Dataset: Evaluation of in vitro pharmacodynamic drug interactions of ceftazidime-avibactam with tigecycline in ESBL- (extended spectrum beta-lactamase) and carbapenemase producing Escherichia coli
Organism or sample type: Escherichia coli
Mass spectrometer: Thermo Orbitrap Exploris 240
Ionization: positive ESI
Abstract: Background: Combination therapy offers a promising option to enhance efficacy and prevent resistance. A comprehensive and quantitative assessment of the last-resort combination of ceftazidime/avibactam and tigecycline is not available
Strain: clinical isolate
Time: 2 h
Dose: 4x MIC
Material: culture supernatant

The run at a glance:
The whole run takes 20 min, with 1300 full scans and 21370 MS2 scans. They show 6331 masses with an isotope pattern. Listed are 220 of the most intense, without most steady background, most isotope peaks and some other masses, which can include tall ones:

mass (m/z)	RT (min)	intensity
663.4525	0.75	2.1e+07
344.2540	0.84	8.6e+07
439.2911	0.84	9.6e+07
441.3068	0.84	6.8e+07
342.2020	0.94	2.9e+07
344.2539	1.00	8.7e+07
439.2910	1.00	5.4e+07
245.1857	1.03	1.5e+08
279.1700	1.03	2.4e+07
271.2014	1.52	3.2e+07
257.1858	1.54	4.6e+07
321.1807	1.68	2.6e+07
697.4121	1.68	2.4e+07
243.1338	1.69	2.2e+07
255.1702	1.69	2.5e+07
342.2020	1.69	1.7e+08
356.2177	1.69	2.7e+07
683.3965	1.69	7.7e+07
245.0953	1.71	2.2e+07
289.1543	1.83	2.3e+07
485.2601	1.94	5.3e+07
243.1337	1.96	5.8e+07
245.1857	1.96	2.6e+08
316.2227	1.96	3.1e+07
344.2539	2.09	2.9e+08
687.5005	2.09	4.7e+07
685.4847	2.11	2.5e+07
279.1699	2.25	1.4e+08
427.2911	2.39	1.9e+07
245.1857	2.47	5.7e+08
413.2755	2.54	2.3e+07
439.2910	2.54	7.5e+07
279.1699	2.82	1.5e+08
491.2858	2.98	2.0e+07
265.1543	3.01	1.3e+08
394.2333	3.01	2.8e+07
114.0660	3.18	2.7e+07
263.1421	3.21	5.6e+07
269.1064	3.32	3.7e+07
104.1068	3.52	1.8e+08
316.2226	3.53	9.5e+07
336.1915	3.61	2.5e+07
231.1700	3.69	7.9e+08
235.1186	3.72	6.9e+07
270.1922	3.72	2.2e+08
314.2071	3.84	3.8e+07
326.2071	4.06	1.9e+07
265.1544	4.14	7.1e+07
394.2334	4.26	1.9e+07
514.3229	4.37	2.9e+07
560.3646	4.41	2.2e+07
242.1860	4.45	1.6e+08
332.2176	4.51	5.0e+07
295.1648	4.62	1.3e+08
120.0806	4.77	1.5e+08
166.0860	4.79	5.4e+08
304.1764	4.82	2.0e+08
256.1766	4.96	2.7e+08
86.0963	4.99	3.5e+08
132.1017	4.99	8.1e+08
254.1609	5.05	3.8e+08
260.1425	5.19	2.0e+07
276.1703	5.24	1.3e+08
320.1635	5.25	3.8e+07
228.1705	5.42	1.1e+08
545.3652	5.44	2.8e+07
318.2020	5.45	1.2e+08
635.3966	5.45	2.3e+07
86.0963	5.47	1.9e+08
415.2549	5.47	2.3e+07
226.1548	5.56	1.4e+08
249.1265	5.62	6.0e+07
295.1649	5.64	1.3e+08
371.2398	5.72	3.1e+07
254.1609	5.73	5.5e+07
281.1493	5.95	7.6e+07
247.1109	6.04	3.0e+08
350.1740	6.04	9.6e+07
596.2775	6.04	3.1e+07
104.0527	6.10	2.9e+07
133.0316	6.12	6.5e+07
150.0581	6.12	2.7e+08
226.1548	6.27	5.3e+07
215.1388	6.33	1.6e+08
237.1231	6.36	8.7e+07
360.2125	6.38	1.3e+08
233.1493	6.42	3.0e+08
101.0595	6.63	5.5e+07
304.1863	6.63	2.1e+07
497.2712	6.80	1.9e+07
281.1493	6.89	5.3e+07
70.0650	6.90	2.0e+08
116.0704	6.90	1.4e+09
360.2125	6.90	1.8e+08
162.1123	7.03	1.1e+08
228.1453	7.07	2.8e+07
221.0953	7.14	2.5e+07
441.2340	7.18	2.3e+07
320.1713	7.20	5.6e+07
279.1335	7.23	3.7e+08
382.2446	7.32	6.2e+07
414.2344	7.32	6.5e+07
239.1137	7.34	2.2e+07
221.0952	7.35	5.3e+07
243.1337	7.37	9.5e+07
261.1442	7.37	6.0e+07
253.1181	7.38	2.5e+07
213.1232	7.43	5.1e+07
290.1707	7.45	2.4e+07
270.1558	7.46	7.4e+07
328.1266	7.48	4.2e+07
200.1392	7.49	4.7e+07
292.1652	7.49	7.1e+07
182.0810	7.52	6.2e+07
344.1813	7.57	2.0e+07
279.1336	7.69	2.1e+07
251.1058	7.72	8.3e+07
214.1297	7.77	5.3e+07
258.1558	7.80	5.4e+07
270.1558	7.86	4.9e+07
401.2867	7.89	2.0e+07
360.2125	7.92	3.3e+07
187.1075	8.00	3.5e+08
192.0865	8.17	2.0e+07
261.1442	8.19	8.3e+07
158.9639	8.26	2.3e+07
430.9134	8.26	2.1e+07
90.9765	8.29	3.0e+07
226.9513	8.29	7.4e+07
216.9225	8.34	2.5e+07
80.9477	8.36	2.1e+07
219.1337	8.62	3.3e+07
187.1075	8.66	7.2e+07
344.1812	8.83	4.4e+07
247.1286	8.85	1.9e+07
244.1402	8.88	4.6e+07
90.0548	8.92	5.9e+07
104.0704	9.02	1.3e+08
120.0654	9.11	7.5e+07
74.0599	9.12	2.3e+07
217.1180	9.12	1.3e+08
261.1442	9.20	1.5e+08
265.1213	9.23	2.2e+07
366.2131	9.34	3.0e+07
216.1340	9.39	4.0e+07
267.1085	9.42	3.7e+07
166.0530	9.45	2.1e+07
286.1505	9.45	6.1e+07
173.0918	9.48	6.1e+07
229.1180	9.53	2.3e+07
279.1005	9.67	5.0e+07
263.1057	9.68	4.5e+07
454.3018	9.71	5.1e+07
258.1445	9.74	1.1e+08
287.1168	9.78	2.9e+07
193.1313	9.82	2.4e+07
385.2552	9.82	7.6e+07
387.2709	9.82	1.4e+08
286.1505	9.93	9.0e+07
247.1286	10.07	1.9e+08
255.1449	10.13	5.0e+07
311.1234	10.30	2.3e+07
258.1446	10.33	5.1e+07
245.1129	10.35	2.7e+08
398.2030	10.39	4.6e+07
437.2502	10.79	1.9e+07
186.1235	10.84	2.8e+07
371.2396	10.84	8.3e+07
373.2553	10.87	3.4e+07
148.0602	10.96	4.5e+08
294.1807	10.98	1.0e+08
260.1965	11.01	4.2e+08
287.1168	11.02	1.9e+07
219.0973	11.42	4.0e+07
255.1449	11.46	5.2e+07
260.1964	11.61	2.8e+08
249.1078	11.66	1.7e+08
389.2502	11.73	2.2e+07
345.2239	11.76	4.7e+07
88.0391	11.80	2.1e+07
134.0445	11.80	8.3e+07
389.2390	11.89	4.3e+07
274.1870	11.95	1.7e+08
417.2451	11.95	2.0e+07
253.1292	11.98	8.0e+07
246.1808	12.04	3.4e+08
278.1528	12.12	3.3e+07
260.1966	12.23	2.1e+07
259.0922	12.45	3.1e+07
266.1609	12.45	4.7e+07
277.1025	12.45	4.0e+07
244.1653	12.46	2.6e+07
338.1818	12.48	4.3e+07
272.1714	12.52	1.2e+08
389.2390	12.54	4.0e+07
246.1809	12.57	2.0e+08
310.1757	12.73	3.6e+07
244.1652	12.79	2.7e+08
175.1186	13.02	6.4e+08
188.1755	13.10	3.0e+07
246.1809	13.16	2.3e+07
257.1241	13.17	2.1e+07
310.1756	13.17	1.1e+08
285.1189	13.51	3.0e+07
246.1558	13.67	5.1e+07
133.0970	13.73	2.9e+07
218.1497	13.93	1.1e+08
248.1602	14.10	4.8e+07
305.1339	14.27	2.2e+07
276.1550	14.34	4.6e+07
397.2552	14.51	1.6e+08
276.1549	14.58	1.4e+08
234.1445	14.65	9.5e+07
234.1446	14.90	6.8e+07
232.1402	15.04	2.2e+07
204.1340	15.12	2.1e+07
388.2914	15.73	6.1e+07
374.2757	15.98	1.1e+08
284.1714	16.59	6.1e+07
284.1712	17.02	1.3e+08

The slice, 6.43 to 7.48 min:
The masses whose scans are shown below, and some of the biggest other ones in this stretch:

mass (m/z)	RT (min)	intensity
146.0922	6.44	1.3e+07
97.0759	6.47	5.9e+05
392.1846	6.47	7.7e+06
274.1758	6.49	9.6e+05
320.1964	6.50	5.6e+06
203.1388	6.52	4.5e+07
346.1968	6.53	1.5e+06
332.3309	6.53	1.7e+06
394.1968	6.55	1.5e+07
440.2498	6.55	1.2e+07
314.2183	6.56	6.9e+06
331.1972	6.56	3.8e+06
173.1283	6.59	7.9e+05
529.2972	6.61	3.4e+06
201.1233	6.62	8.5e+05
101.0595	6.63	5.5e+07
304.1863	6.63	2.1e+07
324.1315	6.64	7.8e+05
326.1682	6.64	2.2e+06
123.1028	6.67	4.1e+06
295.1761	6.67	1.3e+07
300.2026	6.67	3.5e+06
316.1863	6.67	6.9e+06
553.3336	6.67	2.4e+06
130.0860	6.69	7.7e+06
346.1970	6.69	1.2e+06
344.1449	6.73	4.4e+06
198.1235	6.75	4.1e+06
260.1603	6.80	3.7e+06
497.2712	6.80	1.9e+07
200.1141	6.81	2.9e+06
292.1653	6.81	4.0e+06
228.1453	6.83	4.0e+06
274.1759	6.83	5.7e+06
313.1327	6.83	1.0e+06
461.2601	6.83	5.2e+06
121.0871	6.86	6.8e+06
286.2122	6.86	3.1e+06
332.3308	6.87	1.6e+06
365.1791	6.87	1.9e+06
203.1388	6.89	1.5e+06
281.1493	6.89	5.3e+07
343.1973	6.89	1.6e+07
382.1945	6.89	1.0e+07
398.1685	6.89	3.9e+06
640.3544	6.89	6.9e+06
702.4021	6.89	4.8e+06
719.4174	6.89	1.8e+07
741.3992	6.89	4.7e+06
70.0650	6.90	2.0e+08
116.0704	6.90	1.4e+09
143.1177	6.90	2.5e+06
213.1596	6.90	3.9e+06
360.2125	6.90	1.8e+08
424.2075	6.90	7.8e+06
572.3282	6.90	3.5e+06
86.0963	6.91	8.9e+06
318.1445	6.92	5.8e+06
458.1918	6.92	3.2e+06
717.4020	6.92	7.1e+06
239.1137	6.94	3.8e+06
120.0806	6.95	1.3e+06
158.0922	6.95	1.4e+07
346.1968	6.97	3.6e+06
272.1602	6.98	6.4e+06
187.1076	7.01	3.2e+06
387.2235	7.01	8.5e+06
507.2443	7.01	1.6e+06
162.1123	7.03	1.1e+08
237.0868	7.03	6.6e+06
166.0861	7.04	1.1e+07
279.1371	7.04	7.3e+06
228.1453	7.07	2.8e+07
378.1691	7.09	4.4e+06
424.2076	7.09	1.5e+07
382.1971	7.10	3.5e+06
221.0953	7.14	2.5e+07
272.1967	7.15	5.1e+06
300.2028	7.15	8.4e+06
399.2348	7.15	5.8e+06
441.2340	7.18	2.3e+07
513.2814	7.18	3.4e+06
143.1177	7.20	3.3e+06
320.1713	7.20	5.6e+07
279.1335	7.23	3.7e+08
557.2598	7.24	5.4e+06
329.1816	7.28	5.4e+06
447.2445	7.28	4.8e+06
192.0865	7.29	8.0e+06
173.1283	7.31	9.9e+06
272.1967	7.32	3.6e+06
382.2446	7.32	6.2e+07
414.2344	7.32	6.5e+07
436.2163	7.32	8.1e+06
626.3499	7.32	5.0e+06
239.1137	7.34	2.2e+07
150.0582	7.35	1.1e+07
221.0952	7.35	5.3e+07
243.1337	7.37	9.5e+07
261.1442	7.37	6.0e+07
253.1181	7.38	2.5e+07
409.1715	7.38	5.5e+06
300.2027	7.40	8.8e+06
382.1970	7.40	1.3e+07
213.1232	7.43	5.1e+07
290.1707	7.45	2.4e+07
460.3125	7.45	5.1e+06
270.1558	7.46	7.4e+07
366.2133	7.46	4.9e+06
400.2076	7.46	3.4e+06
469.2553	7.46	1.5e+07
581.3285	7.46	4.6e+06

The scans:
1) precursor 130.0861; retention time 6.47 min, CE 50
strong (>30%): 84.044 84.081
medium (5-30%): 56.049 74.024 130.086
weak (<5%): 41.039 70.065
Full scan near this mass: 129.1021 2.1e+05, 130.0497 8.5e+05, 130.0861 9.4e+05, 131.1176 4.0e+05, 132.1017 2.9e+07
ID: The ion is C6H12NO2+. Confidence 1.00. Class: Carboxylic acids and derivatives.
Annotated peaks: 56.049 = C3H6N+ (loss of C3H6O2); 74.024 = C2H4NO2+ (loss of C4H8); 84.044 = C4H6NO+ (loss of C2H6O); 84.081 = C5H10N+ (loss of CH2O2); 130.086 = precursor

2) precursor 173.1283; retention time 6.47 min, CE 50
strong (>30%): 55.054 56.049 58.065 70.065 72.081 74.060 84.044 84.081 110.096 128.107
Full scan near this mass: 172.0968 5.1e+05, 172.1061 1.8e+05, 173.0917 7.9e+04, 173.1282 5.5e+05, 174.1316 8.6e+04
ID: The ion is C8H17N2O2+. Possibly formed in the source. Confidence 0.99.
Annotated peaks: 55.054 = C4H7+; 56.049 = C3H6N+; 58.065 = C3H8N+; 70.065 = C4H8N+; 72.081 = C4H10N+; 74.060 = C3H8NO+ (loss of C5H9NO); 84.044 = C4H6NO+ (loss of C4H11NO); 84.081 = C5H10N+ (loss of C3H7NO2); 110.096 = C7H12N+ (loss of CH5NO2); 128.107 = C7H14NO+ (loss of CH3NO)

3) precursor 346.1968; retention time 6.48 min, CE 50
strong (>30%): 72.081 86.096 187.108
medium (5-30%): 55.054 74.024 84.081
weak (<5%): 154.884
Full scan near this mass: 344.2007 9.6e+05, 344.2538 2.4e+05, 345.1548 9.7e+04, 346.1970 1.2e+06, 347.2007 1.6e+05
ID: Ion C15H28N3O6+, likely [M+H]+ of C15H27N3O6; structure open. Confidence 1.00. Class: Polypeptides.
Annotated peaks: 55.054 = C4H7+; 72.081 = C4H10N+; 74.024 = C2H4NO2+; 84.081 = C5H10N+; 86.096 = C5H12N+; 187.108 = C8H15N2O3+

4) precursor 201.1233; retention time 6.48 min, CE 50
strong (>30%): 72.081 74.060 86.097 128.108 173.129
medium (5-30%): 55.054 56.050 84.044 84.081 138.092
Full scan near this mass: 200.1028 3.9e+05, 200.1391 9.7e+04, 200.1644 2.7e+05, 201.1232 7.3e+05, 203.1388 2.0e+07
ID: The ion is C9H17N2O3+. Confidence 1.00. Class: Carboxylic acids and derivatives.
Candidates for C9H16N2O3 [M+H]+, with the chance of each: 3-[(1R)-1-hydroxyethyl]-6-propan-2-ylpiperazine-2,5-dione, CC(C)C1NC(=O)C(C(C)O)NC1=O 0.18; something else 0.82
Annotated peaks: 55.054 = C4H7+; 56.050 = C3H6N+; 72.081 = C4H10N+; 74.060 = C3H8NO+; 84.044 = C4H6NO+; 84.081 = C5H10N+; 86.097 = C5H12N+; 128.108 = C7H14NO+ (loss of C2H3NO2); 138.092 = C8H12NO+ (loss of CH5NO2); 173.129 = C8H17N2O2+ (loss of CO)

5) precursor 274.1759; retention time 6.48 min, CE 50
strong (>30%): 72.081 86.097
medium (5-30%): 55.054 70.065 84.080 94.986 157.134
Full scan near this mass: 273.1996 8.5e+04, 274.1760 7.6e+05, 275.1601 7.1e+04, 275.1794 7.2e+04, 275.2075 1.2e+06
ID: Ion C12H24N3O4+, likely [M+H]+ of C12H23N3O4; structure open. Confidence 0.99.
Candidates for C12H23N3O4 [M+H]+, with the chance of each: Leu-Ala-Ala, CC(C)CC(N)C(=O)NC(C)C(=O)NC(C)C(=O)O 0.05; Ala-Ile-Ala, CCC(C)C(NC(=O)C(C)N)C(=O)NC(C)C(=O)O 0.04; Ile-Ala-Ala, CCC(C)C(N)C(=O)NC(C)C(=O)NC(C)C(=O)O 0.04; something else 0.87
Annotated peaks: 55.054 = C4H7+; 70.065 = C4H8N+; 72.081 = C4H10N+; 84.080 = C5H10N+; 86.097 = C5H12N+; 157.134 = C8H17N2O+

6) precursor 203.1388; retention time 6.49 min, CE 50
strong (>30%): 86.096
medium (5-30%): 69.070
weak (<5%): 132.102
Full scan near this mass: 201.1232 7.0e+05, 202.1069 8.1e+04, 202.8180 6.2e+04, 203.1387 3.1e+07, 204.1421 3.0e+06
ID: Ion C9H19N2O3+, likely [M+H]+ of C9H18N2O3; structure open. Confidence 0.99. Class: Carboxylic acids and derivatives.
Candidates for C9H18N2O3 [M+H]+, with the chance of each: Ala-Ile, CCC(C)C(NC(=O)C(C)N)C(=O)O 0.24; Ala-Leu, CC(C)CC(NC(=O)C(C)N)C(=O)O 0.04; something else 0.72
Annotated peaks: 69.070 = C5H9+; 86.096 = C5H12N+

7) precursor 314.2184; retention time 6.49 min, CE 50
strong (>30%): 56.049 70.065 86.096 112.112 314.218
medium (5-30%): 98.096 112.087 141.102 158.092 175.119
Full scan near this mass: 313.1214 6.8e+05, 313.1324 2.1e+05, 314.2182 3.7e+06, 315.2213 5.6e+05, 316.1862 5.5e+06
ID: Ion C14H28N5O3+, likely [M+H]+ of C14H27N5O3; structure open. Confidence 0.82. Class: Carboxylic acids and derivatives.
Annotated peaks: 56.049 = C3H6N+; 70.065 = C4H8N+; 86.096 = C5H12N+; 98.096 = C6H12N+; 112.087 = C5H10N3+; 112.112 = C7H14N+; 141.102 = C7H13N2O+; 158.092 = C6H12N3O2+; 175.119 = C6H15N4O2+; 314.218 = precursor

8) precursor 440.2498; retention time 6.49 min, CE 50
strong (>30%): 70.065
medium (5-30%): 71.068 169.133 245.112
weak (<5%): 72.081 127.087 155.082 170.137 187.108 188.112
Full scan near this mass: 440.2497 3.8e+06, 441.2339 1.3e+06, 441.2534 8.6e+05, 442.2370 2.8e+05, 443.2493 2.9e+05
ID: Ion C20H34N5O6+, likely [M+H]+ of C20H33N5O6; structure open. Confidence 0.94.
Candidates for C20H33N5O6 [M+H]+, with the chance of each: CC(NC(=O)C1CCCN1C(=O)CNC(=O)C(NC(=O)C1CCCN1)C(C)C)C(=O)O (in silico) 0.17; CC(NC(=O)C1CCCN1C(=O)CNC(=O)C1CCCN1C(=O)C(N)C(C)C)C(=O)O (in silico) 0.03; something else 0.80
Annotated peaks: 70.065 = C4H8N+; 127.087 = C6H11N2O+; 169.133 = C9H17N2O+; 245.112 = C10H17N2O5+

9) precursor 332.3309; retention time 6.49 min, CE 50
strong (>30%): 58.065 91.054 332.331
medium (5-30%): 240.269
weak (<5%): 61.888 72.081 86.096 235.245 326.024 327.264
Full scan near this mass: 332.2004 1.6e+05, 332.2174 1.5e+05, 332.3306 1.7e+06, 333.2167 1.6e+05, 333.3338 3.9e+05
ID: The ion is C23H42N+. Confidence 1.00. Class: Benzene and substituted derivatives.
Annotated peaks: 58.065 = C3H8N+; 72.081 = C4H10N+; 91.054 = C7H7+; 240.269 = C16H34N+ (loss of C7H8); 332.331 = precursor

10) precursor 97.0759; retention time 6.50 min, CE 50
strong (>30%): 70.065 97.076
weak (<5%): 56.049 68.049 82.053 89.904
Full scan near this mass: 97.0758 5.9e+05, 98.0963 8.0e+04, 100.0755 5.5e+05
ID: The ion is C5H9N2+. Confidence 1.00.
Candidates for C5H8N2 [M+H]+, with the chance of each: 5-ethyl-1H-imidazole, CCc1cnc[nH]1 0.07; 4,5-dimethyl-1H-imidazole, Cc1nc[nH]c1C 0.04; something else 0.89
Annotated peaks: 56.049 = C3H6N+ (loss of C2H3N); 70.065 = C4H8N+ (loss of HCN); 97.076 = precursor

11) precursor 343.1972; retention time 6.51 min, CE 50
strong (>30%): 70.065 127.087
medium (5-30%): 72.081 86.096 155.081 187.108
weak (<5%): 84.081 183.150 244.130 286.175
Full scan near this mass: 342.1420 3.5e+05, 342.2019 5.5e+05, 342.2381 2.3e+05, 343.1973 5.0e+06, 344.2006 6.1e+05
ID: Ion C15H27N4O5+, likely [M+H]+ of C15H26N4O5; structure open. Confidence 0.97. Class: Polypeptides.
Annotated peaks: 70.065 = C4H8N+; 72.081 = C4H10N+; 86.096 = C5H12N+; 127.087 = C6H11N2O+; 155.081 = C7H11N2O2+; 187.108 = C8H15N2O3+

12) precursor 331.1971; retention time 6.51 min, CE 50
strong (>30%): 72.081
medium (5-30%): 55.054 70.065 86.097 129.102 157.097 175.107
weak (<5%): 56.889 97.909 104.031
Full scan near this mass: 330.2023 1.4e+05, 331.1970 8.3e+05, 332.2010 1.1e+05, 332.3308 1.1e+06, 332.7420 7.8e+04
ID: Ion C14H27N4O5+, likely [M+H]+ of C14H26N4O5; structure open. Confidence 1.00.
Annotated peaks: 55.054 = C4H7+; 70.065 = C4H8N+; 72.081 = C4H10N+; 86.097 = C5H12N+; 129.102 = C6H13N2O+; 157.097 = C7H13N2O2+; 175.107 = C7H15N2O3+

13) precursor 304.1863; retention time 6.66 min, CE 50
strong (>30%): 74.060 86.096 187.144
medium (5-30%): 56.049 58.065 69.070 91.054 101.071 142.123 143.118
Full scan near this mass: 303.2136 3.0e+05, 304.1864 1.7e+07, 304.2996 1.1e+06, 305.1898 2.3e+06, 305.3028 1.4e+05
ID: [M+H]+ of C13H25N3O5; a weak lead is Thr-Ile-Ala, CCC(C)C(NC(=O)C(N)C(C)O)C(=O)NC(C)C(=O)O or something close to it. Confidence 0.61.
Annotated peaks: 56.049 = C3H6N+; 58.065 = C3H8N+; 69.070 = C5H9+; 74.060 = C3H8NO+; 86.096 = C5H12N+; 91.054 = C7H7+; 101.071 = C4H9N2O+; 142.123 = C8H16NO+; 143.118 = C7H15N2O+; 187.144 = C9H19N2O2+

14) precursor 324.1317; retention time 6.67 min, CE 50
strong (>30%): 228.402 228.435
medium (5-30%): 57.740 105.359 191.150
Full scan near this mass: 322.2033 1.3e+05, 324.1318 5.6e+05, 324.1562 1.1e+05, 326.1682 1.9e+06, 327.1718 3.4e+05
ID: The ion is C13H23KN3O4+. This ion alone may not settle the call. Much of the strong signal is not assigned to this ion.

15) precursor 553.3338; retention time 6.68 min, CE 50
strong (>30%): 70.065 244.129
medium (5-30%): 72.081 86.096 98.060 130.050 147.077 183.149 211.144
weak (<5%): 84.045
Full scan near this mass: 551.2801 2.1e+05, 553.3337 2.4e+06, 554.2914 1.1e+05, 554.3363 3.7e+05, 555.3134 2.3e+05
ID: [M+H]+ of C26H44N6O7; a weak lead is CC(C)CC(N)C(=O)N1CCCC1C(=O)NC(C(=O)N1CCCC1C(=O)NC(CCC(N)=O)C(=O)O)C(C)C or something close to it. Confidence 0.53.
Annotated peaks: 70.065 = C4H8N+; 72.081 = C4H10N+; 84.045 = C4H6NO+; 86.096 = C5H12N+; 98.060 = C5H8NO+; 130.050 = C5H8NO3+; 147.077 = C5H11N2O3+; 183.149 = C10H19N2O+; 211.144 = C11H19N2O2+; 244.129 = C10H18N3O4+

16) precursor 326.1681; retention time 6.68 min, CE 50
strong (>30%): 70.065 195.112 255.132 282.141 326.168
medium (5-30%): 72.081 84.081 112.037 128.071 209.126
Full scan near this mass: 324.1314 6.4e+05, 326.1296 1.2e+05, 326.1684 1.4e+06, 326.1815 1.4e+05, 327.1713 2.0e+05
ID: Elutes with scan 13, and together they fit one molecule, C13H25N3O5, as [M+H]+ there and [M+Na]+ here. The ion is then C13H25N3NaO5+.
Annotated peaks: 70.065 = C4H8N+; 72.081 = C4H10N+; 84.081 = C5H10N+; 112.037 = C3H7NNaO2+; 128.071 = C6H10NO2+; 195.112 = C10H15N2O2+; 209.126 = C9H18N2NaO2+; 255.132 = C10H20N2NaO4+ (loss of C3H5NO); 326.168 = precursor

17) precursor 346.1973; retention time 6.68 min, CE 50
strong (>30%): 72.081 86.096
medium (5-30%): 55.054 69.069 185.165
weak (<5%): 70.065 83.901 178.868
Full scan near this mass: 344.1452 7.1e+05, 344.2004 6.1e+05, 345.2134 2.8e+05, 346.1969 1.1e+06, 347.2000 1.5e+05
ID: Ion C15H28N3O6+, likely [M+H]+ of C15H27N3O6; structure open. This scan alone may not settle the call. Confidence 0.91.
Annotated peaks: 55.054 = C4H7+; 69.069 = C5H9+; 70.065 = C4H8N+; 72.081 = C4H10N+; 86.096 = C5H12N+; 185.165 = C10H21N2O+

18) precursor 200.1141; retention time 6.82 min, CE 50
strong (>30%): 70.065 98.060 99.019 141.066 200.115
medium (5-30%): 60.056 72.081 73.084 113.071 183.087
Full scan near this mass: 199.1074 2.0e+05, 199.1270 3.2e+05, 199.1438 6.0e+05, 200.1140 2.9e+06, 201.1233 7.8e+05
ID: Ion C7H14N5O2+, likely [M+H]+ of C7H13N5O2; structure open. Confidence 0.89.
Candidates for C7H13N5O2 [M+H]+, with the chance of each: 2-[3-(2,5-dioxoimidazolidin-4-yl)propyl]guanidine, NC(N)=NCCCC1NC(=O)NC1=O 0.19; 2-[(1S)-1-(2,5-dioxoimidazolidin-4-yl)propyl]guanidine, CCC(N=C(N)N)C1NC(=O)NC1=O 0.07; something else 0.74
Annotated peaks: 70.065 = C4H8N+; 72.081 = C4H10N+; 98.060 = C5H8NO+; 99.019 = C3H3N2O2+; 113.071 = C5H9N2O+ (loss of C2H5N3O); 141.066 = C6H9N2O2+ (loss of CH5N3); 183.087 = C7H11N4O2+ (loss of NH3); 200.115 = precursor

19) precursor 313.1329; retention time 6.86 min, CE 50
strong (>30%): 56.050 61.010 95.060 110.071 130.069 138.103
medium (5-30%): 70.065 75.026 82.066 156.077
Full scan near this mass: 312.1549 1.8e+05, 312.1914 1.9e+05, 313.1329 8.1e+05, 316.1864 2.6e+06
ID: Tentative composition C13H21N4O3S+. Confidence 0.53.
Annotated peaks: 56.050 = C3H6N+; 61.010 = C2H5S+; 70.065 = C4H8N+; 75.026 = C3H7S+; 82.066 = C5H8N+; 95.060 = C5H7N2+; 110.071 = C5H8N3+; 130.069 = C6H12NS+; 138.103 = C7H12N3+; 156.077 = C6H10N3O2+

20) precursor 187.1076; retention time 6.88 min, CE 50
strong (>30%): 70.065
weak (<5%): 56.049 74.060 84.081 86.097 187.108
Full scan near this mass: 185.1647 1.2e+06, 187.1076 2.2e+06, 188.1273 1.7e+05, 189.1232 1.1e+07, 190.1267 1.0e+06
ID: The ion is C8H15N2O3+. Confidence 1.00. Class: Carboxylic acids and derivatives. Possibly formed in the source.
Annotated peaks: 70.065 = C4H8N+; 187.108 = precursor

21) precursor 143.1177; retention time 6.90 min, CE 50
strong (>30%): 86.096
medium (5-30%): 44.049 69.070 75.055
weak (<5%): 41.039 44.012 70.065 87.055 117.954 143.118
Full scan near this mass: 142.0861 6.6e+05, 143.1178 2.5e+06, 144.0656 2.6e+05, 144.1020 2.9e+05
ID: The ion is C7H15N2O+. Confidence 1.00. Class: Carboxylic acids and derivatives.
Annotated peaks: 41.039 = C3H5+; 44.049 = C2H6N+ (loss of C5H9NO); 69.070 = C5H9+ (loss of C2H6N2O); 75.055 = C2H7N2O+ (loss of C5H8); 86.096 = C5H12N+ (loss of C2H3NO); 143.118 = precursor

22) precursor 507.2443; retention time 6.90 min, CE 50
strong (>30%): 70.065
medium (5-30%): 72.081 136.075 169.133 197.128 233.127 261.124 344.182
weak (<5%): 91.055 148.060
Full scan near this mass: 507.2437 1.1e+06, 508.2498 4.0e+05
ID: Ion C24H35N4O8+, likely [M+H]+ of C24H34N4O8; structure open. Confidence 1.00. Class: Polypeptides.
Candidates for C24H34N4O8 [M+H]+, with the chance of each: CC(C)C(NC(=O)C1CCCN1C(=O)C(N)Cc1ccc(O)cc1)C(=O)NC(CCC(=O)O)C(=O)O (in silico) 0.21; something else 0.79
Annotated peaks: 70.065 = C4H8N+; 72.081 = C4H10N+; 91.055 = C7H7+; 136.075 = C8H10NO+; 148.060 = C5H10NO4+; 169.133 = C9H17N2O+; 197.128 = C10H17N2O2+; 233.127 = C13H17N2O2+; 261.124 = C14H17N2O3+

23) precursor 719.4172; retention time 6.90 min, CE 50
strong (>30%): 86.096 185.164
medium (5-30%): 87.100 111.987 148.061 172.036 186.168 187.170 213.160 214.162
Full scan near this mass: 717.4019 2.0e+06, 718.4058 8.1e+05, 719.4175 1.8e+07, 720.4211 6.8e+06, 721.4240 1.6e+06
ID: The ion is C32H59N6O12+. Confidence 0.97.
Candidates for C16H29N3O6 [2M+H]+, with the chance of each: Leu-Val-Glu, CC(C)CC(N)C(=O)NC(C(=O)NC(CCC(=O)O)C(=O)O)C(C)C 0.13; Ile-Val-Glu, CCC(C)C(N)C(=O)NC(C(=O)NC(CCC(=O)O)C(=O)O)C(C)C 0.05; something else 0.82
Annotated peaks: 86.096 = C5H12N+; 148.061 = C5H10NO4+; 185.164 = C10H21N2O+; 213.160 = C11H21N2O2+

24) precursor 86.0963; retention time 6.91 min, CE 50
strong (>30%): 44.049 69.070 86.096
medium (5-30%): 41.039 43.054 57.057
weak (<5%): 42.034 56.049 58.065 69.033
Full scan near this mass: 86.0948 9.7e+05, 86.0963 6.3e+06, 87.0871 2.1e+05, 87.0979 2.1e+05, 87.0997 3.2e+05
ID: The ion is C5H12N+. Possibly formed in the source. Confidence 1.00.
Annotated peaks: 41.039 = C3H5+ (loss of C2H7N); 42.034 = C2H4N+ (loss of C3H8); 43.054 = C3H7+ (loss of C2H5N); 44.049 = C2H6N+ (loss of C3H6); 69.070 = C5H9+ (loss of NH3); 86.096 = precursor

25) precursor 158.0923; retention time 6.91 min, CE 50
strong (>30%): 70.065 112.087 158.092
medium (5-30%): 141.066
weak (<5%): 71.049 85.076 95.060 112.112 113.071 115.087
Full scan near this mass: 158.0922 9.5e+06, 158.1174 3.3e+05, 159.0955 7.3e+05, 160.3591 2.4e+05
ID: The ion is C6H12N3O2+. Confidence 1.00. Class: Carboxylic acids and derivatives.
Annotated peaks: 70.065 = C4H8N+ (loss of C2H4N2O2); 71.049 = C4H7O+ (loss of C2H5N3O); 95.060 = C5H7N2+ (loss of CH5NO2); 112.087 = C5H10N3+ (loss of CH2O2); 141.066 = C6H9N2O2+ (loss of NH3); 158.092 = precursor

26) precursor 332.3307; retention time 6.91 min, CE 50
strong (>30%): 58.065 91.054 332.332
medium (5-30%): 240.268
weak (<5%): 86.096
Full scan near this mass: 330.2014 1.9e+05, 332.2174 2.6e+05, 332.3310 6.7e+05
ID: Benzyl-dimethyl-tetradecylammonium, CCCCCCCCCCCCCC[N+](C)(C)Cc1ccccc1 or a close isomer (C23H42N, [M]+). Confidence 0.96. Class: Benzene and substituted derivatives.
Annotated peaks: 58.065 = C3H8N+; 91.054 = C7H7+; 240.268 = C16H34N+ (loss of C7H8); 332.332 = precursor

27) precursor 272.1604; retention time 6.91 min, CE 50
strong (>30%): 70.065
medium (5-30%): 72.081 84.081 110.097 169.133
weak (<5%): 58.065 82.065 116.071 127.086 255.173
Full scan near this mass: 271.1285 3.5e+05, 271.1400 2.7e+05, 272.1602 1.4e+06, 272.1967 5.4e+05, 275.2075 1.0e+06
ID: Ion C12H22N3O4+, likely [M+H]+ of C12H21N3O4; structure open. Confidence 0.99. Class: Carboxylic acids and derivatives.
Annotated peaks: 58.065 = C3H8N+; 70.065 = C4H8N+; 72.081 = C4H10N+; 84.081 = C5H10N+; 110.097 = C7H12N+; 169.133 = C9H17N2O+

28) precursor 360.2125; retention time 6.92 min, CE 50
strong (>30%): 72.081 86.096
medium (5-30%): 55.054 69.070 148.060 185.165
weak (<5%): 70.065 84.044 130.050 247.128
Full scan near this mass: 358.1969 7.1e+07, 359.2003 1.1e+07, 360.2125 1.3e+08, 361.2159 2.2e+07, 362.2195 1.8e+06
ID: [M+H]+ of C16H29N3O6; a weak lead is Ile-Val-Glu, CCC(C)C(N)C(=O)NC(C(=O)NC(CCC(=O)O)C(=O)O)C(C)C or something close to it. Confidence 0.52. Class: Polypeptides.
Candidates for C16H29N3O6 [M+H]+, with the chance of each: Ile-Val-Glu, CCC(C)C(N)C(=O)NC(C(=O)NC(CCC(=O)O)C(=O)O)C(C)C 0.42; Leu-Val-Glu, CC(C)CC(N)C(=O)NC(C(=O)NC(CCC(=O)O)C(=O)O)C(C)C 0.06; Val-Ile-Glu, CCC(C)C(NC(=O)C(N)C(C)C)C(=O)NC(CCC(=O)O)C(=O)O 0.04; something else 0.48
Annotated peaks: 55.054 = C4H7+; 69.070 = C5H9+; 70.065 = C4H8N+; 72.081 = C4H10N+; 84.044 = C4H6NO+; 86.096 = C5H12N+; 148.060 = C5H10NO4+; 185.165 = C10H21N2O+

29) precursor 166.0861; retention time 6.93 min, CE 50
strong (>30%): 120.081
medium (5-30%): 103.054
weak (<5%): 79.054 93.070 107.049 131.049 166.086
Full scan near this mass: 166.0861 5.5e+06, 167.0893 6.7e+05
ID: C9H11NO2, seen as [M+H]+. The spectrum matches Phenylalanine, NC(Cc1ccccc1)C(=O)O (MSI level 2).
Annotated peaks: 79.054 = C6H7+ (loss of C3H5NO2); 93.070 = C7H9+ (loss of C2H3NO2); 103.054 = C8H7+ (loss of CH5NO2); 107.049 = C7H7O+ (loss of C2H5NO); 120.081 = C8H10N+ (loss of CH2O2); 131.049 = C9H7O+ (loss of H2O + NH3); 166.086 = precursor

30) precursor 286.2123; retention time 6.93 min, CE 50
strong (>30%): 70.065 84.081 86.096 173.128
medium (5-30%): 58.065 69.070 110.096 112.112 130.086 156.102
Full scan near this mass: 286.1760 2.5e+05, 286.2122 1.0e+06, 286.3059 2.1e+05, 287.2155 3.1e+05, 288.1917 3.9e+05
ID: Tentative composition C14H28N3O3+. Confidence 0.82. Class: Carboxylic acids and derivatives.
Annotated peaks: 58.065 = C3H8N+; 69.070 = C5H9+; 70.065 = C4H8N+; 84.081 = C5H10N+; 86.096 = C5H12N+; 110.096 = C7H12N+; 112.112 = C7H14N+; 130.086 = C6H12NO2+; 156.102 = C8H14NO2+; 173.128 = C8H17N2O2+

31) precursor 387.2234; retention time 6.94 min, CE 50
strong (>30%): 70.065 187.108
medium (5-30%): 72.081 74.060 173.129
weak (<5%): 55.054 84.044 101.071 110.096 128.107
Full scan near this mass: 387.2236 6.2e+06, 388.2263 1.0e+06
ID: Ion C17H31N4O6+, likely [M+H]+ of C17H30N4O6; structure open. Confidence 1.00.
Candidates for C17H30N4O6 [M+H]+, with the chance of each: CC(NC(=O)C1CCCN1C(=O)C(NC(=O)C(N)C(C)O)C(C)C)C(=O)O (in silico) 0.18; CC(C)C(NC(=O)C(N)C(C)O)C(=O)N1CCCC1C(=O)N(C)CC(=O)O 0.06; something else 0.76
Annotated peaks: 70.065 = C4H8N+; 72.081 = C4H10N+; 74.060 = C3H8NO+; 101.071 = C4H9N2O+; 173.129 = C8H17N2O2+; 187.108 = C8H15N2O3+

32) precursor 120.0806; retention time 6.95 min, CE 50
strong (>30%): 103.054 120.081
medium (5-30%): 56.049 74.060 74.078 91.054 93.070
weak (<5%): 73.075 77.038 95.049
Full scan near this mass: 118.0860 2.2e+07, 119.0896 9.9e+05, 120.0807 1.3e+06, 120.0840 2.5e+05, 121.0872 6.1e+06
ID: The ion is C8H10N+. Possibly formed in the source. Confidence 1.00.
Annotated peaks: 56.049 = C3H6N+ (loss of C5H4); 77.038 = C6H5+ (loss of C2H5N); 91.054 = C7H7+ (loss of CH3N); 93.070 = C7H9+ (loss of HCN); 103.054 = C8H7+ (loss of NH3); 120.081 = precursor

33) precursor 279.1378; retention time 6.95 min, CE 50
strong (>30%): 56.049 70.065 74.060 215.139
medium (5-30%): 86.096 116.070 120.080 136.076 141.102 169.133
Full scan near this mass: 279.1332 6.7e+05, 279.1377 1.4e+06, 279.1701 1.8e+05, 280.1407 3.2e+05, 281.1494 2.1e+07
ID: Ion C11H23N2O4S+, likely [M+H]+ of C11H22N2O4S; structure open. Confidence 0.99. Class: Carboxylic acids and derivatives.
Annotated peaks: 56.049 = C3H6N+; 70.065 = C4H8N+; 74.060 = C3H8NO+; 86.096 = C5H12N+; 116.070 = C5H10NO2+; 120.080 = C8H10N+; 136.076 = C8H10NO+; 141.102 = C7H13N2O+; 169.133 = C9H17N2O+; 215.139 = C10H19N2O3+ (loss of CH4OS)

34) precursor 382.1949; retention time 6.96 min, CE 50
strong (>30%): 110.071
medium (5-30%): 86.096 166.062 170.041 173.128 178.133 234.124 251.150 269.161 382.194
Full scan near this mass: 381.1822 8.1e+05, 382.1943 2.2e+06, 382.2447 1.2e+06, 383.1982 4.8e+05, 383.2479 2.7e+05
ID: Comes out with scan 28, and the two masses fit one molecule, C16H29N3O6, as [M+H]+ there and [M+Na]+ here. The ion is then C16H29N3NaO6+.
Candidates for C16H29N3O6 [M+Na]+, with the chance of each: Ile-Val-Glu, CCC(C)C(N)C(=O)NC(C(=O)NC(CCC(=O)O)C(=O)O)C(C)C 0.14; Leu-Val-Glu, CC(C)CC(N)C(=O)NC(C(=O)NC(CCC(=O)O)C(=O)O)C(C)C 0.09; something else 0.77
Annotated peaks: 86.096 = C5H12N+; 110.071 = C5H8N3+; 166.062 = C7H8N3O2+; 173.128 = C8H17N2O2+; 178.133 = C10H16N3+; 251.150 = C11H23O6+; 382.194 = precursor

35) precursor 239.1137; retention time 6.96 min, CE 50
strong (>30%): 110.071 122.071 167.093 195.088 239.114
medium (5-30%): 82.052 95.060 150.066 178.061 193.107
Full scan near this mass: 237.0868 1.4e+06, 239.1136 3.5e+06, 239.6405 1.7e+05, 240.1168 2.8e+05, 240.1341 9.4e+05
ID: Ion C10H15N4O3+, likely [M+H]+ of C10H14N4O3; structure open. Confidence 0.86. Class: Carboxylic acids and derivatives.
Candidates, with the chance of each: CC(O)C1NC(=O)C(Cc2cnc[nH]2)NC1=O as [M+H]+ (in silico) 0.13; Thr-His, CC(O)C(N)C(=O)NC(Cc1cnc[nH]1)C(=O)O as [M+H-H2O]+ 0.10; something else 0.77
Annotated peaks: 95.060 = C5H7N2+; 110.071 = C5H8N3+; 122.071 = C6H8N3+; 150.066 = C7H8N3O+ (loss of C3H7NO2); 167.093 = C7H11N4O+ (loss of C3H4O2); 178.061 = C8H8N3O2+ (loss of C2H7NO); 193.107 = C9H13N4O+ (loss of CH2O2); 195.088 = C8H11N4O2+ (loss of C2H4O); 239.114 = precursor

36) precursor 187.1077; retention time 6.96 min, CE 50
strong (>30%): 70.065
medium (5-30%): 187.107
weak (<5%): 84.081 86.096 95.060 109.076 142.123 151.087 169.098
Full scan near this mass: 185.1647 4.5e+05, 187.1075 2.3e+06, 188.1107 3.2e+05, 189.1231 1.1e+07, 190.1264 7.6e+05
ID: The ion is C8H15N2O3+. Possibly formed in the source. Confidence 1.00.
Annotated peaks: 70.065 = C4H8N+; 187.107 = precursor

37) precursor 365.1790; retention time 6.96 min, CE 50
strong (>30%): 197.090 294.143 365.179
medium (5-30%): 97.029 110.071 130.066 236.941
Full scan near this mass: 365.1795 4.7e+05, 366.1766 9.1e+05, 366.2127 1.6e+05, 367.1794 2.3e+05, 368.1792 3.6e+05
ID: This mass peaks at the same time as that of scan 11, and together they fit one molecule, C15H26N4O5, as [M+H]+ there and [M+Na]+ here. That would make the ion C15H26N4NaO5+.
Candidates for C15H26N4O5 [M+Na]+, with the chance of each: CC(NC(=O)C1CCCN1C(=O)C(NC(=O)CN)C(C)C)C(=O)O (in silico) 0.05; CC(NC(=O)C1CCCN1C(=O)CNC(=O)C(N)C(C)C)C(=O)O (in silico) 0.05; something else 0.90
Annotated peaks: 97.029 = C5H5O2+; 110.071 = C5H8N3+; 197.090 = C7H14N2NaO3+; 294.143 = C12H21N3NaO4+ (loss of C3H5NO); 365.179 = precursor

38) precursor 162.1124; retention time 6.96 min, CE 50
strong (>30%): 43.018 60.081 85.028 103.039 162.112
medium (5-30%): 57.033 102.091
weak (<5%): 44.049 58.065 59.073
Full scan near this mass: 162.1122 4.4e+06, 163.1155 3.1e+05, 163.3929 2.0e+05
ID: The ion is C7H16NO3+. Confidence 1.00. Class: Organonitrogen compounds.
Annotated peaks: 43.018 = C2H3O+; 57.033 = C3H5O+; 60.081 = C3H10N+; 85.028 = C4H5O2+; 102.091 = C5H12NO+ (loss of C2H4O2); 103.039 = C4H7O3+ (loss of C3H9N); 162.112 = precursor

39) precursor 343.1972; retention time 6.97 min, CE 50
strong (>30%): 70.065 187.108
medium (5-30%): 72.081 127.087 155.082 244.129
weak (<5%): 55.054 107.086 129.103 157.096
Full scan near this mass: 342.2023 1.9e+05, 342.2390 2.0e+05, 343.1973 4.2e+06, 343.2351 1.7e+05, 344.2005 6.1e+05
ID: Ion C15H27N4O5+, likely [M+H]+ of C15H26N4O5; structure open. Confidence 1.00.
Candidates for C15H26N4O5 [M+H]+, with the chance of each: CC(NC(=O)C1CCCN1C(=O)CNC(=O)C(N)C(C)C)C(=O)O (in silico) 0.23; something else 0.77
Annotated peaks: 70.065 = C4H8N+; 72.081 = C4H10N+; 127.087 = C6H11N2O+; 155.082 = C7H11N2O2+; 187.108 = C8H15N2O3+; 244.129 = C10H18N3O4+ (loss of C5H9NO)

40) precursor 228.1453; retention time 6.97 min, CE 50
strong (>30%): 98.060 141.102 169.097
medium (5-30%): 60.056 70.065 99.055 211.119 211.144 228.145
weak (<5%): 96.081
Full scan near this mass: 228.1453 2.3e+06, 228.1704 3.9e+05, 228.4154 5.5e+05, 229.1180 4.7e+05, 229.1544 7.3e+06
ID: Ion C9H18N5O2+, likely [M+H]+ of C9H17N5O2; structure open. Confidence 0.96. Class: Carboxylic acids and derivatives.
Candidates for C9H17N5O2 [M+H]+, with the chance of each: CC1NC(=O)C(CCCNC(=N)N)NC1=O (in silico) 0.15; something else 0.85
Annotated peaks: 70.065 = C4H8N+; 96.081 = C6H10N+; 98.060 = C5H8NO+; 99.055 = C4H7N2O+; 141.102 = C7H13N2O+ (loss of C2H5N3O); 169.097 = C8H13N2O2+ (loss of CH5N3); 211.119 = C9H15N4O2+ (loss of NH3); 228.145 = precursor

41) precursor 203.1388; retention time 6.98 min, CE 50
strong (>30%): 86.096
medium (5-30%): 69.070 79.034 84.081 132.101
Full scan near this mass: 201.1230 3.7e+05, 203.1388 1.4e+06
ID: Ion C9H19N2O3+, likely [M+H]+ of C9H18N2O3; structure open. Confidence 0.98.
Candidates for C9H18N2O3 [M+H]+, with the chance of each: Ala-Ile, CCC(C)C(NC(=O)C(C)N)C(=O)O 0.24; Ala-Leu, CC(C)CC(NC(=O)C(C)N)C(=O)O 0.04; something else 0.72
Annotated peaks: 69.070 = C5H9+; 84.081 = C5H10N+; 86.096 = C5H12N+; 132.101 = C6H14NO2+ (loss of C3H5NO)

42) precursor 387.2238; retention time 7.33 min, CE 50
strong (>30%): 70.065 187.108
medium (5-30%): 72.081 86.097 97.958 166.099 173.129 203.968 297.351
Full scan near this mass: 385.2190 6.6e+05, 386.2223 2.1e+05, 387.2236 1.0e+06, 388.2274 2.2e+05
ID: Ion C17H31N4O6+, likely [M+H]+ of C17H30N4O6; structure open. Confidence 0.98.
Candidates for C17H30N4O6 [M+H]+, with the chance of each: CC(NC(=O)C1CCCN1C(=O)C(NC(=O)C(N)C(C)O)C(C)C)C(=O)O (in silico) 0.18; CC(C)C(NC(=O)C(N)C(C)O)C(=O)N1CCCC1C(=O)N(C)CC(=O)O 0.06; something else 0.76
Annotated peaks: 70.065 = C4H8N+; 72.081 = C4H10N+; 86.097 = C5H12N+; 173.129 = C8H17N2O2+; 187.108 = C8H15N2O3+

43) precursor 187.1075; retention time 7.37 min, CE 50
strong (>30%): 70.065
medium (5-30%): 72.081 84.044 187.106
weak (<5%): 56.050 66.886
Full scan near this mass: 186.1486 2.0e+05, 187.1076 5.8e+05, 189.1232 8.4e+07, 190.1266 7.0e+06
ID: Ion C8H15N2O3+, likely [M+H]+ of C8H14N2O3; structure open. Confidence 0.92.
Candidates for C8H14N2O3 [M+H]+, with the chance of each: Alanyl-proline, CC(N)C(=O)N1CCCC1C(=O)O 0.11; H-pro-ala-oh, CC(NC(=O)C1CCCN1)C(=O)O 0.07; something else 0.82
Annotated peaks: 56.050 = C3H6N+; 70.065 = C4H8N+; 72.081 = C4H10N+; 84.044 = C4H6NO+; 187.106 = precursor

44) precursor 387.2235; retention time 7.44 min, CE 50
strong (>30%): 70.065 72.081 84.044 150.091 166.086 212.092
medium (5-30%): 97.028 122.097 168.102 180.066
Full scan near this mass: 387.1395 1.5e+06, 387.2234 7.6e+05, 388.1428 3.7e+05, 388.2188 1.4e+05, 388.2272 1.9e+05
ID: Ion C17H31N4O6+, likely [M+H]+ of C17H30N4O6; structure open. This scan alone may not settle the call. Confidence 0.92. The spectrum may be mixed.
Candidates for C17H30N4O6 [M+H]+, with the chance of each: CC(NC(=O)C1CCCN1C(=O)C(NC(=O)C(N)C(C)O)C(C)C)C(=O)O (in silico) 0.15; something else 0.85
Annotated peaks: 70.065 = C4H8N+; 72.081 = C4H10N+; 84.044 = C4H6NO+; 97.028 = C5H5O2+; 122.097 = C8H12N+; 150.091 = C9H12NO+; 166.086 = C9H12NO2+; 168.102 = C9H14NO2+; 180.066 = C9H10NO3+; 212.092 = C10H14NO4+

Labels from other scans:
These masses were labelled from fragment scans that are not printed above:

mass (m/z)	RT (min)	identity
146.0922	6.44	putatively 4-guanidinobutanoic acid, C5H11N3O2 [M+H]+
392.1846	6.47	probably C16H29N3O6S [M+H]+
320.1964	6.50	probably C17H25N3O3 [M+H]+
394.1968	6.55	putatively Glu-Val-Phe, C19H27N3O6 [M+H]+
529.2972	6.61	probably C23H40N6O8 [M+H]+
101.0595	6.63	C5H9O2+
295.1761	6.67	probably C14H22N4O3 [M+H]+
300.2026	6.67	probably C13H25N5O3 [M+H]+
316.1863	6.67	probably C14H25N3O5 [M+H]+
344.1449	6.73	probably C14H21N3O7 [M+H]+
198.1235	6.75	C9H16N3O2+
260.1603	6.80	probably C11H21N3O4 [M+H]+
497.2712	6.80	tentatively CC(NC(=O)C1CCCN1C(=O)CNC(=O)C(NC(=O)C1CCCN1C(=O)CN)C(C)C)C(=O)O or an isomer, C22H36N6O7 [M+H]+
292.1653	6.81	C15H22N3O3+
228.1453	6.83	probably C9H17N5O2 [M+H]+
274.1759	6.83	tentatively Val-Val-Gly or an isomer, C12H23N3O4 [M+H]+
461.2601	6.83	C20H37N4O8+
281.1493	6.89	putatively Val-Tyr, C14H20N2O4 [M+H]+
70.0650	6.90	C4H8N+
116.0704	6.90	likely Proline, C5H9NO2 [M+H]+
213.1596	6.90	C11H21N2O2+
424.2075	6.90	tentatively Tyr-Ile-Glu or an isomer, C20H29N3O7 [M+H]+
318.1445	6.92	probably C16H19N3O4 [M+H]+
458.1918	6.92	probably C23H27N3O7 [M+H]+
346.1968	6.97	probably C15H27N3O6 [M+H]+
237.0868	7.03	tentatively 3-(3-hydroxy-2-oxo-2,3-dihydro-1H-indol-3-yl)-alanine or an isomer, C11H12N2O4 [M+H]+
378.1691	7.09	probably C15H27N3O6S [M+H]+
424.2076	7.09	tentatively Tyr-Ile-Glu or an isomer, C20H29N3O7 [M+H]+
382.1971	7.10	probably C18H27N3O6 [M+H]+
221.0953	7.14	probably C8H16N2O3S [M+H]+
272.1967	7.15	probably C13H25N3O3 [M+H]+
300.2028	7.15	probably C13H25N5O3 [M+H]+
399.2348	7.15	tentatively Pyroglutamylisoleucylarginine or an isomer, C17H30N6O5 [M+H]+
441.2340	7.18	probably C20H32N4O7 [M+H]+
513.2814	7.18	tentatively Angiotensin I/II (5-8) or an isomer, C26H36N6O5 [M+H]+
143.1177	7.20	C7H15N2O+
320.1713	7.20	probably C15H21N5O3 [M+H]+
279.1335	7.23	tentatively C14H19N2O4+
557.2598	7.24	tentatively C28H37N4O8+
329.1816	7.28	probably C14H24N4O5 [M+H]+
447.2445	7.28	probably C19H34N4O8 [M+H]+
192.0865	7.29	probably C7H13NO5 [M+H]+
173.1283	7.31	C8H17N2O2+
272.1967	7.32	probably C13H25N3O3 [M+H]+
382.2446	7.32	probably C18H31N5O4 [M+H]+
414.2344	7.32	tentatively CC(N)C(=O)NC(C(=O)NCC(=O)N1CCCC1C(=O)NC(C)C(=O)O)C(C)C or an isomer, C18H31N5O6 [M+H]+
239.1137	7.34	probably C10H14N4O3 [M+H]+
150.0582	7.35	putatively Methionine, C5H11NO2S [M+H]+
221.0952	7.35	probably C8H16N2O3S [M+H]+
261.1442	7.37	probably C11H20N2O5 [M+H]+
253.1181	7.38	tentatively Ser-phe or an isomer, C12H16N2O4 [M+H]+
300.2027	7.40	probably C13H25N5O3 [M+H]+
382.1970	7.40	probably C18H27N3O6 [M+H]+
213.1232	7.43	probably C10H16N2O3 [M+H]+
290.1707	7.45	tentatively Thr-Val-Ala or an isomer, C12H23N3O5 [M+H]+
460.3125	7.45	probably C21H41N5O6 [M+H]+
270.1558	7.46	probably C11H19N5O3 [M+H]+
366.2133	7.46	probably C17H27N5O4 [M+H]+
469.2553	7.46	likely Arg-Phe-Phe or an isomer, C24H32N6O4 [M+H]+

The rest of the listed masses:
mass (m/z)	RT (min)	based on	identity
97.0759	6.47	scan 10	C5H9N2+
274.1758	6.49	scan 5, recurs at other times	probably C12H23N3O4 [M+H]+ (perhaps background, or a peak's tail)
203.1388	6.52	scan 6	probably C9H18N2O3 [M+H]+
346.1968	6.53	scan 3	probably C15H27N3O6 [M+H]+
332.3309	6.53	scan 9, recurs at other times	C23H42N+ (perhaps background, or a peak's tail)
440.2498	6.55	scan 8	probably C20H33N5O6 [M+H]+
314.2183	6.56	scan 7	probably C14H27N5O3 [M+H]+
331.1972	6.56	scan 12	probably C14H26N4O5 [M+H]+
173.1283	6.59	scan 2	C8H17N2O2+
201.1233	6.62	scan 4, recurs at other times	C9H17N2O3+ (perhaps background, or a peak's tail)
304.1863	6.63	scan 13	tentatively Thr-Ile-Ala or an isomer, C13H25N3O5 [M+H]+
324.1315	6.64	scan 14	probably C13H23KN3O4+ (the spectrum may be mixed)
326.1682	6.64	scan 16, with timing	probably [M+Na]+ of the molecule that gives 304.1863 (tentatively Thr-Ile-Ala or an isomer)
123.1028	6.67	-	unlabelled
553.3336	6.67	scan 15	tentatively CC(C)CC(N)C(=O)N1CCCC1C(=O)NC(C(=O)N1CCCC1C(=O)NC(CCC(N)=O)C(=O)O)C(C)C or an isomer, C26H44N6O7 [M+H]+
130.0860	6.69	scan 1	C6H12NO2+
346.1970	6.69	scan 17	probably C15H27N3O6 [M+H]+
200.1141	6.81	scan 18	probably C7H13N5O2 [M+H]+
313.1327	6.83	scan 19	tentatively C13H21N4O3S+
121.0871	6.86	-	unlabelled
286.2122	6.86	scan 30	tentatively C14H28N3O3+
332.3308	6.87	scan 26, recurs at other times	Benzyl-dimethyl-tetradecylammonium or an isomer, C23H42N [M]+, usually a lab contaminant (perhaps background, or a peak's tail)
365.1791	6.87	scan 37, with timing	probably [M+Na]+ of the molecule that gives 343.1973 (C15H26N4O5)
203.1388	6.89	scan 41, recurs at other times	probably C9H18N2O3 [M+H]+ (perhaps background, or a peak's tail)
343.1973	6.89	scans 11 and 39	probably C15H26N4O5 [M+H]+
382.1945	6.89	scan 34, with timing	probably [M+Na]+ of the molecule that gives 360.2125 (tentatively Ile-Val-Glu or an isomer)
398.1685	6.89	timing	probably [M+K]+ of the molecule that gives 360.2125 (tentatively Ile-Val-Glu or an isomer)
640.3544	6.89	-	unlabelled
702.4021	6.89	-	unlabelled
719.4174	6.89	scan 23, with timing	probably [2M+H]+ of the molecule that gives 360.2125 (tentatively Ile-Val-Glu or an isomer)
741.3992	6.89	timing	probably [2M+Na]+ of the molecule that gives 360.2125 (tentatively Ile-Val-Glu or an isomer)
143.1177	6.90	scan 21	C7H15N2O+
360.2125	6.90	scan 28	tentatively Ile-Val-Glu or an isomer, C16H29N3O6 [M+H]+
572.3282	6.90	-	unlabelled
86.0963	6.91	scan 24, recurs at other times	C5H12N+ (perhaps background, or a peak's tail)
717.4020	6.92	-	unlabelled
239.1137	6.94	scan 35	probably C10H14N4O3 [M+H]+
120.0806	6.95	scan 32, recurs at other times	C8H10N+ (perhaps background, or a peak's tail)
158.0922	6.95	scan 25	C6H12N3O2+
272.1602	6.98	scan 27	probably C12H21N3O4 [M+H]+
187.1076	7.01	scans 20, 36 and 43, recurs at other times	probably C8H14N2O3 [M+H]+ (perhaps background, or a peak's tail)
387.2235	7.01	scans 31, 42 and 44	probably C17H30N4O6 [M+H]+
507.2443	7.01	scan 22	probably C24H34N4O8 [M+H]+
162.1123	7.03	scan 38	C7H16NO3+
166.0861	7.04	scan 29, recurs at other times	putatively Phenylalanine, C9H11NO2 [M+H]+ (perhaps background, or a peak's tail)
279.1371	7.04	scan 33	probably C11H22N2O4S [M+H]+
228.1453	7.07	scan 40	probably C9H17N5O2 [M+H]+
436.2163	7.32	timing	probably [M+Na]+ of the molecule that gives 414.2344 (C18H31N5O6)
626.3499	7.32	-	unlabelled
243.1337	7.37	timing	probably [M+H-H2O]+ of the molecule that gives 261.1442 (C11H20N2O5)
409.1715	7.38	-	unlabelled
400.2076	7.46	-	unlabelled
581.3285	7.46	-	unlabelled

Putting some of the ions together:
- At 6.63 min, 2 masses probably come from one molecule, tentatively Thr-Ile-Ala or an isomer (C13H25N3O5): 304.1863 [M+H]+ and 326.1682 [M+Na]+.
- At 6.89 min, 2 masses probably come from one molecule, C15H26N4O5: 343.1973 [M+H]+ and 365.1791 [M+Na]+.
- At 6.90 min, 5 masses probably come from one molecule, tentatively Ile-Val-Glu or an isomer (C16H29N3O6): 360.2125 [M+H]+, 382.1945 [M+Na]+, 398.1685 [M+K]+, 719.4174 [2M+H]+ and 741.3992 [2M+Na]+.
- At 7.32 min, 2 masses probably come from one molecule, tentatively CC(N)C(=O)NC(C(=O)NCC(=O)N1CCCC1C(=O)NC(C)C(=O)O)C(C)C or an isomer (C18H31N5O6): 414.2344 [M+H]+ and 436.2163 [M+Na]+.
- At 7.37 min, 2 masses probably come from one molecule, C11H20N2O5: 261.1442 [M+H]+ and 243.1337 [M+H-H2O]+.